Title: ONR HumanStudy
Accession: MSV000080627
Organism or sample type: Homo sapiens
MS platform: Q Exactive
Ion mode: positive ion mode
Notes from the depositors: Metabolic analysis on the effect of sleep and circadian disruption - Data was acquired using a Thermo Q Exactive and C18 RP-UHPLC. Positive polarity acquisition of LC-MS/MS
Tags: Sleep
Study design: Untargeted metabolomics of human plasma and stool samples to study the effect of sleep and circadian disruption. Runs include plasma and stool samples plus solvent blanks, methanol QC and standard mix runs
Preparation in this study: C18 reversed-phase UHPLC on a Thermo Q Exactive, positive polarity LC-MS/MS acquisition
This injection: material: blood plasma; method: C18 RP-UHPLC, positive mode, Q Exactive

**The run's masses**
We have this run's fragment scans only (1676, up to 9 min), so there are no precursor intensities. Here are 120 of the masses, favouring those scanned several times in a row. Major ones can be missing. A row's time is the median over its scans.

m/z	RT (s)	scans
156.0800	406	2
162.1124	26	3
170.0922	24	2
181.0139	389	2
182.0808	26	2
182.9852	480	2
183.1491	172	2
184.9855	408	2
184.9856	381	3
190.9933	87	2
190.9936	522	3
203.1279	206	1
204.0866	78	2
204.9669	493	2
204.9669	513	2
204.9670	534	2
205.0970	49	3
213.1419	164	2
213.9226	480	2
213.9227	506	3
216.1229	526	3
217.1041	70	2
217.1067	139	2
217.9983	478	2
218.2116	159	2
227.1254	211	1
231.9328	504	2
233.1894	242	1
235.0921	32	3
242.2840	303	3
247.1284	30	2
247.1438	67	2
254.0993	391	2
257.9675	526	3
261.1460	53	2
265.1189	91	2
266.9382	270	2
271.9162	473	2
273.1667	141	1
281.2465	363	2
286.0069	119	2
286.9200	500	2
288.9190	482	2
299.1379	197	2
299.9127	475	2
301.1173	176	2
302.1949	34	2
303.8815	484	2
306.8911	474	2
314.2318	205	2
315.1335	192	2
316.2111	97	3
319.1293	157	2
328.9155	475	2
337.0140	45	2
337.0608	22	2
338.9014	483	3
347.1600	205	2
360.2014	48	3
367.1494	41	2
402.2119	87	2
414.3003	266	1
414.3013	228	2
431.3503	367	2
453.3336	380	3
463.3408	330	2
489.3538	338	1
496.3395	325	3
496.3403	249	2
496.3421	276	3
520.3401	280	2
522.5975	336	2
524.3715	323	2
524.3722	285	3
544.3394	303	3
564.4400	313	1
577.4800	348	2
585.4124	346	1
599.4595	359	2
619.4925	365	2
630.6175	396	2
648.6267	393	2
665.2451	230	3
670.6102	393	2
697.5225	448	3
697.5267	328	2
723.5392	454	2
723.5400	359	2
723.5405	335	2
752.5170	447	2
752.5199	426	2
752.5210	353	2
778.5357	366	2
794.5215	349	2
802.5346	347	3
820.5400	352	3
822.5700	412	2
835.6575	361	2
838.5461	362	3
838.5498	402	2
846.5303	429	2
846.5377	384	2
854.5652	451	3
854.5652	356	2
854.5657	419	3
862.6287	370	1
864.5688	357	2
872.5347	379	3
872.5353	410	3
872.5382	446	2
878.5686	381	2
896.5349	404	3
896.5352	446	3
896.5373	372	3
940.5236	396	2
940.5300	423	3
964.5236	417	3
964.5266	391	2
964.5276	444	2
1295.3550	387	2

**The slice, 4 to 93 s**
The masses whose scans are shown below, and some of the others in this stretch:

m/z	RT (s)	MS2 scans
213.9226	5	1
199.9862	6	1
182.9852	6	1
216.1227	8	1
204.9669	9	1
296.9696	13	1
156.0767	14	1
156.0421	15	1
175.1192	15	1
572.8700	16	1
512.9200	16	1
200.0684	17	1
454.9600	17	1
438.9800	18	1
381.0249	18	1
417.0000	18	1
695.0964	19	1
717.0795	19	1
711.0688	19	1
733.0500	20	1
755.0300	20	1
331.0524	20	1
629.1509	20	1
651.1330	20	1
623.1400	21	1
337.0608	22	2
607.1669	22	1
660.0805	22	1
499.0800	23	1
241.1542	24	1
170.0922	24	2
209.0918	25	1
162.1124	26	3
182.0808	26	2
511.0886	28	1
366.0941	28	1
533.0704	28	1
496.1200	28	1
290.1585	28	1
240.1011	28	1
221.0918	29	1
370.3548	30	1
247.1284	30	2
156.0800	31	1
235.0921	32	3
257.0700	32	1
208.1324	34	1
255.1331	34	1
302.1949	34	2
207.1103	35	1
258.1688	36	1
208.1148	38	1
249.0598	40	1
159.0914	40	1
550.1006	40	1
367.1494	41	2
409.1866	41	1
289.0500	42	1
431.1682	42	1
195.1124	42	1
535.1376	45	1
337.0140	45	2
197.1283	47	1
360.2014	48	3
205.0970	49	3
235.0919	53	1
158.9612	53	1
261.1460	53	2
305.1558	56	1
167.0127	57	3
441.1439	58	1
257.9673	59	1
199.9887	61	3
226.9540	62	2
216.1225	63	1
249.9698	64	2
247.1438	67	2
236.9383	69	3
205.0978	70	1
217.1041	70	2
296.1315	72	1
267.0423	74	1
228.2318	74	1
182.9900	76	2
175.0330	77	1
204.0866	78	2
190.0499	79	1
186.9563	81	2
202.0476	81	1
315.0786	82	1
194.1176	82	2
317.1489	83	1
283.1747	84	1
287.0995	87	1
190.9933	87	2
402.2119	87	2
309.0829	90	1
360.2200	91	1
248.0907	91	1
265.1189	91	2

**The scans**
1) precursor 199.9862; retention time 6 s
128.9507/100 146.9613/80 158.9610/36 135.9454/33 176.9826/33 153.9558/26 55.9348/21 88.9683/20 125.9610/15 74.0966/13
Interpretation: Reads as inorganic or metal-containing ion. Estimated probability 0.80.

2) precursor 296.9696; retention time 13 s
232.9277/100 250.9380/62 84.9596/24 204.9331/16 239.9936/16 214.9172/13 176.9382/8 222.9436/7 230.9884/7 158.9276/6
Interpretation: Reads as inorganic or metal-containing ion. Estimated probability 0.80.

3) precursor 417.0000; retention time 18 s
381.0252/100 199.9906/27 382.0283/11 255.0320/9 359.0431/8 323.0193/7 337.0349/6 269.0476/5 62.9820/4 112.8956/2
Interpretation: Mass differences fit HCl to 381.0252. Tentative formulas, best first: C19H15BrClN2O2+, score 0.26.

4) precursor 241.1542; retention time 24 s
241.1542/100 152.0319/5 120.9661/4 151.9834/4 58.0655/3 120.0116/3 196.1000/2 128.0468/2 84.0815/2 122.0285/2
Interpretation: Ion formula probably C12H21N2O3+. This scan alone may not settle the call.

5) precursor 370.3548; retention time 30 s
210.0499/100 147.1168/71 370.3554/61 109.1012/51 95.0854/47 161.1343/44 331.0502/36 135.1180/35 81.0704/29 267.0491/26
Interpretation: Composition C27H45+; not identified further. The selected precursor is its M+1 isotope peak. Estimated probability 0.91.

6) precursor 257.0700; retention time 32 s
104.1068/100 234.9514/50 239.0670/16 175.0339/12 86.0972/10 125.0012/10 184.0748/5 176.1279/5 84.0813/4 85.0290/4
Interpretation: Fragments with one fitting formula: 86.0972 C5H12N+.

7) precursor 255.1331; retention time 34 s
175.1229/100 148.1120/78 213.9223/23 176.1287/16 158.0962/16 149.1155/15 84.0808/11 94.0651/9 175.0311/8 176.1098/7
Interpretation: [M+H]+ of C12H18N2O4; best candidate, uncertain: pyrraline, NC(CCCCn1c(C=O)ccc1CO)C(=O)O. Estimated probability 0.68. Class: Carboxylic acids and derivatives.
Ranked candidates for C12H18N2O4 [M+H]+:
pyrraline, NC(CCCCn1c(C=O)ccc1CO)C(=O)O 68%
none of these 32%
Assigned peaks:
84.0808: C5H10N+ (C7H9NO4 lost)
94.0651: C6H8N+ (C6H11NO4 lost)
148.1120: C10H14N+ (C2H5NO4 lost)
158.0962: C11H12N+
175.1229: C11H15N2+ (CH4O4 lost)

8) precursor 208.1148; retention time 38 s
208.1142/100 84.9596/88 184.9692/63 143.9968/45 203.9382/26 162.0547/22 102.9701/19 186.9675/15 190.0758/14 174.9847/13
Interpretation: No confident match or formula.

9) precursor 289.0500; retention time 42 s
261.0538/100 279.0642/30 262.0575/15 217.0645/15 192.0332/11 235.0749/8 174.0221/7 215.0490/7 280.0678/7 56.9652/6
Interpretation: Mass differences fit CO to 261.0538. Tentative formulas, best first: C12H15Cl2N2O2+, score 0.61; C10H13N2O6S+, score 0.14. The first would be C12H14Cl2N2O2 as [M+H]+. If C12H15Cl2N2O2+: assigned product ions: 261.0538 C11H15Cl2N2O+, 192.0332 C8H12Cl2N+.

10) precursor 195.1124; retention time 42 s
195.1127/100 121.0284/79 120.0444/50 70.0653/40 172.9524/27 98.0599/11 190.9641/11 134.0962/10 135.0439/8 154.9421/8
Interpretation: Ion formula probably C10H15N2O2+. Estimated probability 0.86.
Ranked candidates for C10H14N2O2 [M+H]+:
O=C1C2CCCN2C(=O)C2CCCN12 15%
N-(3-aminopropyl)-4-hydroxybenzamide, NCCCNC(=O)c1ccc(O)cc1 8%
none of these 77%
Assigned peaks:
70.0653: C4H8N+ (C6H7NO2 lost)
98.0599: C5H8NO+ (C5H7NO lost)
120.0444: C7H6NO+ (C3H9NO lost)
121.0284: C7H5O2+ (C3H10N2 lost)
134.0962: C9H12N+ (CH3NO2 lost)
135.0439: C8H7O2+ (C2H8N2 lost)
195.1127: C10H15N2O2+ (precursor)

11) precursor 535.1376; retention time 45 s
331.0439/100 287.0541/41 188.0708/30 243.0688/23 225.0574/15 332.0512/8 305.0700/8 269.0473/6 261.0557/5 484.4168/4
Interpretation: Tentative formulas, best first: C24H27N2O10S+, score 0.12.

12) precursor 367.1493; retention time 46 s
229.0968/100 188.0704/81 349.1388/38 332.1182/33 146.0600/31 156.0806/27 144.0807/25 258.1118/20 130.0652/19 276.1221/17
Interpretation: [M+H]+ of C17H22N2O7; probably 1-beta-D-Glucopyranosyl-L-tryptophan, NC(Cc1cn(C2OC(CO)C(O)C(O)C2O)c2ccccc12)C(=O)O or a near isomer. Estimated probability 0.84.
Assigned peaks:
130.0652: C9H8N+
144.0807: C10H10N+
146.0600: C9H8NO+
156.0806: C11H10N+
188.0704: C11H10NO2+ (C6H13NO5 lost)
229.0968: C13H13N2O2+ (C4H10O5 lost)
258.1118: C15H16NO3+ (C2H7NO4 lost)
276.1221: C15H18NO4+ (C2H5NO3 lost)
349.1388: C17H21N2O6+ (H2O lost)

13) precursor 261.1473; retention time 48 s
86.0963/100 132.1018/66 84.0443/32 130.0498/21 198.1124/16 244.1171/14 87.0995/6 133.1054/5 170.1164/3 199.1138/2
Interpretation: Likely formula C11H20N2O5 ([M+H]+, ion C11H21N2O5+). Estimated probability 0.78.
Ranked candidates for C11H20N2O5 [M+H]+:
gamma-Glutamylleucine, CC(C)CC(NC(=O)CCC(N)C(=O)O)C(=O)O 15%
gamma-Glu-Ile, CCC(C)C(NC(=O)CCC(N)C(=O)O)C(=O)O 8%
none of these 77%
Assigned peaks:
84.0443: C4H6NO+ (C7H15NO4 lost)
86.0963: C5H12N+ (C6H9NO5 lost)
130.0498: C5H8NO3+ (C6H13NO2 lost)
132.1018: C6H14NO2+ (C5H7NO3 lost)
198.1124: C10H16NO3+ (CH5NO2 lost)
244.1171: C11H18NO5+ (NH3 lost)

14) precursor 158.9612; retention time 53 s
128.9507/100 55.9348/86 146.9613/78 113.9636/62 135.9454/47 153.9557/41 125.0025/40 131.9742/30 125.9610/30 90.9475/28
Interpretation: Reads as inorganic or metal-containing ion. Estimated probability 0.80.

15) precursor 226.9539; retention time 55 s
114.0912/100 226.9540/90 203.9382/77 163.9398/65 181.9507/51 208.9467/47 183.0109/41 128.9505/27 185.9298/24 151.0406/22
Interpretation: Reads as salt cluster ion. Estimated probability 0.80.

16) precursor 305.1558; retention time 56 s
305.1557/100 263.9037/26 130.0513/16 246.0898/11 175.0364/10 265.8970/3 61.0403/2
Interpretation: Composition C12H26NaO7+; not identified further. This ion alone may not settle the call.

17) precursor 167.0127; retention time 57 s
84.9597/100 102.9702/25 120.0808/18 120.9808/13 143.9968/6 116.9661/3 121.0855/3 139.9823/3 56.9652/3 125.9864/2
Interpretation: Reads as calcium adduct ion (CaC5H7N2O2+). Estimated probability 0.86.

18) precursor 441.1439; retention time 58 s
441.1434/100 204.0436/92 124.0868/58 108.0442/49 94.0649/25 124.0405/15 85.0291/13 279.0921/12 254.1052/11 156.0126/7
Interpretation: Likely Cc1cc(C)nc(NS(=O)(=O)c2ccc(NC3OC(CO)C(O)C(O)C3O)cc2)n1 (C18H24N4O7S, [M+H]+). Estimated probability 0.72. Class: Benzene and substituted derivatives.
Ranked candidates for C18H24N4O7S [M+H]+:
Cc1cc(C)nc(NS(=O)(=O)c2ccc(NC3OC(CO)C(O)C(O)C3O)cc2)n1 72%
none of these 28%
Assigned peaks:
85.0291: C4H5O2+
94.0649: C6H8N+
108.0442: C6H6NO+
124.0405: C6H6NO2+
124.0868: C6H10N3+ (piece *Nc1nc(C)cc(C)n1)
156.0126: C6H6NO2S+
254.1052: C9H20NO5S+ (C9H5N3O2 lost)
279.0921: C12H15N4O2S+ (piece *Nc1ccc(S(=O)(=O)Nc2nc(C)cc(C)n2)cc1)
441.1434: C18H25N4O7S+ (precursor)

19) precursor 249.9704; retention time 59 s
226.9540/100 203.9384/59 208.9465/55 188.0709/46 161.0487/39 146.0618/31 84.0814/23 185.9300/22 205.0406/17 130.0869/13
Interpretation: Reads as inorganic or metal-containing ion. Estimated probability 0.80.

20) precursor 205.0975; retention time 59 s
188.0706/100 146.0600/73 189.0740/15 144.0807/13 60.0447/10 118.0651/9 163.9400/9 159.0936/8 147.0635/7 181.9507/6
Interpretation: [M+H]+ of C11H12N2O2; best candidate, uncertain: Tryptophan, NC(Cc1c[nH]c2ccccc12)C(=O)O. This scan alone may not settle the call. Estimated probability 0.59.
Ranked candidates for C11H12N2O2 [M+H]+:
Tryptophan, NC(Cc1c[nH]c2ccccc12)C(=O)O 59%
2-(1H-indol-3-ylmethylamino)acetic acid, O=C(O)CNCc1c[nH]c2ccccc12 3%
none of these 38%
Assigned peaks:
60.0447: C2H6NO+ (C9H7NO lost)
118.0651: C8H8N+ (C3H5NO2 lost)
144.0807: C10H10N+ (CH3NO2 lost)
146.0600: C9H8NO+ (C2H5NO lost)
188.0706: C11H10NO2+ (NH3 lost)

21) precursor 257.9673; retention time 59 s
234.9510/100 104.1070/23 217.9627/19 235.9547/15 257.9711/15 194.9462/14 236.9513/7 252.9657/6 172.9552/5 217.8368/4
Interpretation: Reads as inorganic or metal-containing ion. Estimated probability 0.80.

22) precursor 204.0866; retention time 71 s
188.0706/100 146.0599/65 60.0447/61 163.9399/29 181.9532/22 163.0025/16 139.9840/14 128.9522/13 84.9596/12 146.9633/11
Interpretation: Ion formula probably C8H14NO5+. The call may need more than this one scan. Some main peaks are unassigned, so the spectrum may be mixed.

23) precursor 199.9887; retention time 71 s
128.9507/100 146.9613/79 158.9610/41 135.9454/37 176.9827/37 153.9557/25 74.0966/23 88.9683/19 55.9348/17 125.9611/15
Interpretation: Reads as inorganic or metal-containing ion. Estimated probability 0.80.

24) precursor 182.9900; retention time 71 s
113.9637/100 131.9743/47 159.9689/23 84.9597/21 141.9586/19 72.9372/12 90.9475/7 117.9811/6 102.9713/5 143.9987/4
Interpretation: Reads as inorganic or metal-containing ion. Estimated probability 0.80.

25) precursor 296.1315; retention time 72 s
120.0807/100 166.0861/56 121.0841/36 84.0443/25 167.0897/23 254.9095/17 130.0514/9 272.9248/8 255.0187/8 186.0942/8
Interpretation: Fragments with one fitting formula: 120.0807 C8H10N+, 84.0443 C4H6NO+. Possible markers: 120.0807 (phenylalanine immonium), 84.0443 (glutamate or glutamine fragment).

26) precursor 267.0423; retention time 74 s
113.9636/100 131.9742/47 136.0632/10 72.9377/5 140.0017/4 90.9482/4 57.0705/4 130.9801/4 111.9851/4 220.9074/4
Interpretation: Reads as iron adduct ion (FeC10H15N2O3+). Estimated probability 0.51.

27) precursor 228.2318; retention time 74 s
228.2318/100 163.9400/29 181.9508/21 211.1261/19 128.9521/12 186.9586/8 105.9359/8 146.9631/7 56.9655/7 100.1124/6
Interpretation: Reads as inorganic or metal-containing ion. This scan alone may not settle the call. Estimated probability 0.78.

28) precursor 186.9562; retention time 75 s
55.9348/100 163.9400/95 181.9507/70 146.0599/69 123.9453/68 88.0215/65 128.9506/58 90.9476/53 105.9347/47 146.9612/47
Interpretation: Reads as inorganic or metal-containing ion. Estimated probability 0.80.

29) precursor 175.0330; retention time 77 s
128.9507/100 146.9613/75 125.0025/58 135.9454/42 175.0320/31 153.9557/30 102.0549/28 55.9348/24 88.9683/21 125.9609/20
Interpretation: No annotation.

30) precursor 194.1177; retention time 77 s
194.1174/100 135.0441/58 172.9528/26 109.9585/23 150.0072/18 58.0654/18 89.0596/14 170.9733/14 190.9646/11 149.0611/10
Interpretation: Ion formula probably C11H16NO2+.

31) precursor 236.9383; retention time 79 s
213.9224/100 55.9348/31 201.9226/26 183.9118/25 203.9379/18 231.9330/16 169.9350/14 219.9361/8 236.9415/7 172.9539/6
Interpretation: Reads as inorganic or metal-containing ion. Estimated probability 0.80.

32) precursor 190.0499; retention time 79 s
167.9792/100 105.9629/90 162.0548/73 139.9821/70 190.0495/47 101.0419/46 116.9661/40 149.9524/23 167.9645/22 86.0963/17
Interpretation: Composition C10H8NO3+; not identified further. This scan alone may not settle the call. Some main peaks are unassigned, so the spectrum may be mixed.

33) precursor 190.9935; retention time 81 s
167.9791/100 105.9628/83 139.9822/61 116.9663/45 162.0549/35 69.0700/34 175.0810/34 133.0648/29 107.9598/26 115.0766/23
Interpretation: Reads as inorganic or metal-containing ion. This scan alone may not settle the call. Estimated probability 0.78.

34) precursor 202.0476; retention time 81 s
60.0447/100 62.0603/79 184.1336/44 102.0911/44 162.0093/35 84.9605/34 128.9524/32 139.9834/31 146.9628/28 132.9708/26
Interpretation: Ion formula probably C9H9NNaO3+. This ion alone may not settle the call.

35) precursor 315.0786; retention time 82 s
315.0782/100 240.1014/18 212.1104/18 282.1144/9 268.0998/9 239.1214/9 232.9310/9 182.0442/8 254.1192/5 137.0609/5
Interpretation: Ion formula probably C10H16N2NaO8+. This scan alone may not settle the call.

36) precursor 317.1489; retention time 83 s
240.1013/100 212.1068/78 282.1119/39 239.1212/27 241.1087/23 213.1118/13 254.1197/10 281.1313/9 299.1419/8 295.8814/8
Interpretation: Ion formula probably C17H21N2O4+. Estimated probability 0.66.
Assigned peaks:
212.1068: C14H14NO+ (C3H7NO3 lost)
240.1013: C15H14NO2+ (C2H7NO2 lost)
241.1087: C15H15NO2+•
282.1119: C17H16NO3+ (H2O + NH3 lost)

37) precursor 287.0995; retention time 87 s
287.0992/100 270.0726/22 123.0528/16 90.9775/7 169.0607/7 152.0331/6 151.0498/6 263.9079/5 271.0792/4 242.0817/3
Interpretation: Phenylacetylglutamine, NC(=O)CCC(NC(=O)Cc1ccccc1)C(=O)O; C13H16N2O4, [M+Na]+. No standard was run. Estimated probability 0.99. Class: Carboxylic acids and derivatives.
Ranked candidates for C13H16N2O4 [M+Na]+:
Phenylacetylglutamine, NC(=O)CCC(NC(=O)Cc1ccccc1)C(=O)O 99%
none of these 1%
Assigned peaks:
123.0528: C4H8N2NaO+ (C9H8O3 lost)
151.0498: C7H7N2O2+ (C6H9NaO2 lost)
152.0331: C7H6NO3+ (C6H10NNaO lost)
169.0607: C7H9N2O3+ (C6H7NaO lost)
270.0726: C13H13NNaO4+ (NH3 lost)
287.0992: C13H16N2NaO4+ (precursor)

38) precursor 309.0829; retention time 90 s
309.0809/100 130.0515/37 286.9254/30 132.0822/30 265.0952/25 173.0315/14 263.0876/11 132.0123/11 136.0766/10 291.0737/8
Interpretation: Comes out with scan 37, and together they fit one molecule, C13H16N2O4, as [M+Na]+ there and [M+2Na-H]+ here. Going by this scan only: Mass differences fit H2O to 291.0737.

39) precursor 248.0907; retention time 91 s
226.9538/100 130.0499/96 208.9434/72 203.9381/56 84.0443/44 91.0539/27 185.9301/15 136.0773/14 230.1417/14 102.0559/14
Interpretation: Ion formula probably C13H14NO4+. Some main peaks are unassigned, so the spectrum may be mixed.

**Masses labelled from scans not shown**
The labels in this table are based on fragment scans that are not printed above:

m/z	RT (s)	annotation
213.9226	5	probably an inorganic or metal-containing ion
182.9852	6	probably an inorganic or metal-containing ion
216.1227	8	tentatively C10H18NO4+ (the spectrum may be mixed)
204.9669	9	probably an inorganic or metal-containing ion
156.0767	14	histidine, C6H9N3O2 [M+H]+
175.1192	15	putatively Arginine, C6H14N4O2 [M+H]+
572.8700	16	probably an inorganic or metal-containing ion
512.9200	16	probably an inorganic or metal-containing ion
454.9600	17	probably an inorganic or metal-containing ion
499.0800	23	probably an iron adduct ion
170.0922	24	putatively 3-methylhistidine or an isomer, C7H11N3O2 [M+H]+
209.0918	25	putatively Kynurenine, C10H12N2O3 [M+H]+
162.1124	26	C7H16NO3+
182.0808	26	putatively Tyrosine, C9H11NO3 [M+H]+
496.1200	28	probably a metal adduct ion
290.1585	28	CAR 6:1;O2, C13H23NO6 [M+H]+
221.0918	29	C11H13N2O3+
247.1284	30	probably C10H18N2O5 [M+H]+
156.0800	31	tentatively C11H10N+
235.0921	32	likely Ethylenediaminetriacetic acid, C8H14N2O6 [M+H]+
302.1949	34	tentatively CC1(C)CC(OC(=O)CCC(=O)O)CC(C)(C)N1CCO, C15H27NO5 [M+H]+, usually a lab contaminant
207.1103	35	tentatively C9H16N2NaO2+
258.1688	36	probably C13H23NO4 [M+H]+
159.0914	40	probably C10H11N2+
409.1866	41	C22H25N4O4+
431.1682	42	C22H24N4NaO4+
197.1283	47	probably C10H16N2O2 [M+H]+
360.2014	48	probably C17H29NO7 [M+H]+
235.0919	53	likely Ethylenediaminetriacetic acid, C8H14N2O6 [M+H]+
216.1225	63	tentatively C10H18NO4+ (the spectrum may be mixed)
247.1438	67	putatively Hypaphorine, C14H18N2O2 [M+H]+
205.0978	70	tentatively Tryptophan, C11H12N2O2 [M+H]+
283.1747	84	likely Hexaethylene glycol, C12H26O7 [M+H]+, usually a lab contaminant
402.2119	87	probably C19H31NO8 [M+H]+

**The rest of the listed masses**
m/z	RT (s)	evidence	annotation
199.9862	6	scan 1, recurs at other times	probably an inorganic or metal-containing ion (perhaps background, or a peak's tail)
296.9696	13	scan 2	probably an inorganic or metal-containing ion
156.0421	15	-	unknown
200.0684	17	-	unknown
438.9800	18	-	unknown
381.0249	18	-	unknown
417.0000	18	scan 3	unknown
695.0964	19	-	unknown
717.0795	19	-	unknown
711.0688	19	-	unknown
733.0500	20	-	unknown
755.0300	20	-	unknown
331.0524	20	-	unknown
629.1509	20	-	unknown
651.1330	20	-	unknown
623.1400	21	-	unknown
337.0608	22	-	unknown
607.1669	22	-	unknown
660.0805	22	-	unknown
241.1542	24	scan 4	tentatively C12H21N2O3+
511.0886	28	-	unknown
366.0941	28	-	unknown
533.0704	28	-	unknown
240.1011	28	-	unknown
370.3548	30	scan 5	perhaps an isotope peak of C27H45+
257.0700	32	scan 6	unknown
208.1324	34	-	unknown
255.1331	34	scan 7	tentatively pyrraline, C12H18N2O4 [M+H]+
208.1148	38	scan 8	unknown
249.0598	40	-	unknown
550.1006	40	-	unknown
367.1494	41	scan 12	likely 1-beta-D-Glucopyranosyl-L-tryptophan or an isomer, C17H22N2O7 [M+H]+
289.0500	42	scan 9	unknown
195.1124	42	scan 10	tentatively C10H15N2O2+
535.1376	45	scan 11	unknown
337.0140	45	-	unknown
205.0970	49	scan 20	tentatively Tryptophan, C11H12N2O2 [M+H]+
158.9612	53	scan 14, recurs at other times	probably an inorganic or metal-containing ion (perhaps background, or a peak's tail)
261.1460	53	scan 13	probably C11H20N2O5 [M+H]+
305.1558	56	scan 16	probably C12H26NaO7+
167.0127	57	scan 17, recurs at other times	probably a calcium adduct ion (perhaps background, or a peak's tail)
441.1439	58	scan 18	likely Cc1cc(C)nc(NS(=O)(=O)c2ccc(NC3OC(CO)C(O)C(O)C3O)cc2)n1, C18H24N4O7S [M+H]+
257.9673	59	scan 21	probably an inorganic or metal-containing ion
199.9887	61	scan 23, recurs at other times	probably an inorganic or metal-containing ion (perhaps background, or a peak's tail)
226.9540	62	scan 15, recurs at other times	probably a salt cluster ion (perhaps background, or a peak's tail)
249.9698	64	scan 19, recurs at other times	probably an inorganic or metal-containing ion (perhaps background, or a peak's tail)
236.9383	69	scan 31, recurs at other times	probably an inorganic or metal-containing ion (perhaps background, or a peak's tail)
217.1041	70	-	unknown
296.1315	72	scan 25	unknown
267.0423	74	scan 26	probably an iron adduct ion
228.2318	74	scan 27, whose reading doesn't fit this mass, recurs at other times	unknown (perhaps background, or a peak's tail)
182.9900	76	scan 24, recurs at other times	probably an inorganic or metal-containing ion (perhaps background, or a peak's tail)
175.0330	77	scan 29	unknown
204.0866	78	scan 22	tentatively C8H14NO5+ (the spectrum may be mixed)
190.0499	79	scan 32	probably C10H8NO3+ (the spectrum may be mixed)
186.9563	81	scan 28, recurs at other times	probably an inorganic or metal-containing ion (perhaps background, or a peak's tail)
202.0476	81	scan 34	tentatively C9H9NNaO3+
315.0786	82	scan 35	tentatively C10H16N2NaO8+
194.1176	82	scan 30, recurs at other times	tentatively C11H16NO2+ (perhaps background, or a peak's tail)
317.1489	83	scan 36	tentatively C17H21N2O4+
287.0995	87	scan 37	Phenylacetylglutamine, C13H16N2O4 [M+Na]+
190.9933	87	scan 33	probably an inorganic or metal-containing ion
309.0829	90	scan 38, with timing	probably [M+2Na-H]+ of the molecule that gives 287.0995 (Phenylacetylglutamine)
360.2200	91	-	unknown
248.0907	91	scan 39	tentatively C13H14NO4+ (the spectrum may be mixed)
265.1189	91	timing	probably [M+H]+ of the molecule that gives 287.0995 (Phenylacetylglutamine)

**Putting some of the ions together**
- At 87 s, 3 masses probably come from one molecule, Phenylacetylglutamine (C13H16N2O4): 287.0995 [M+Na]+, 265.1189 [M+H]+ and 309.0829 [M+2Na-H]+.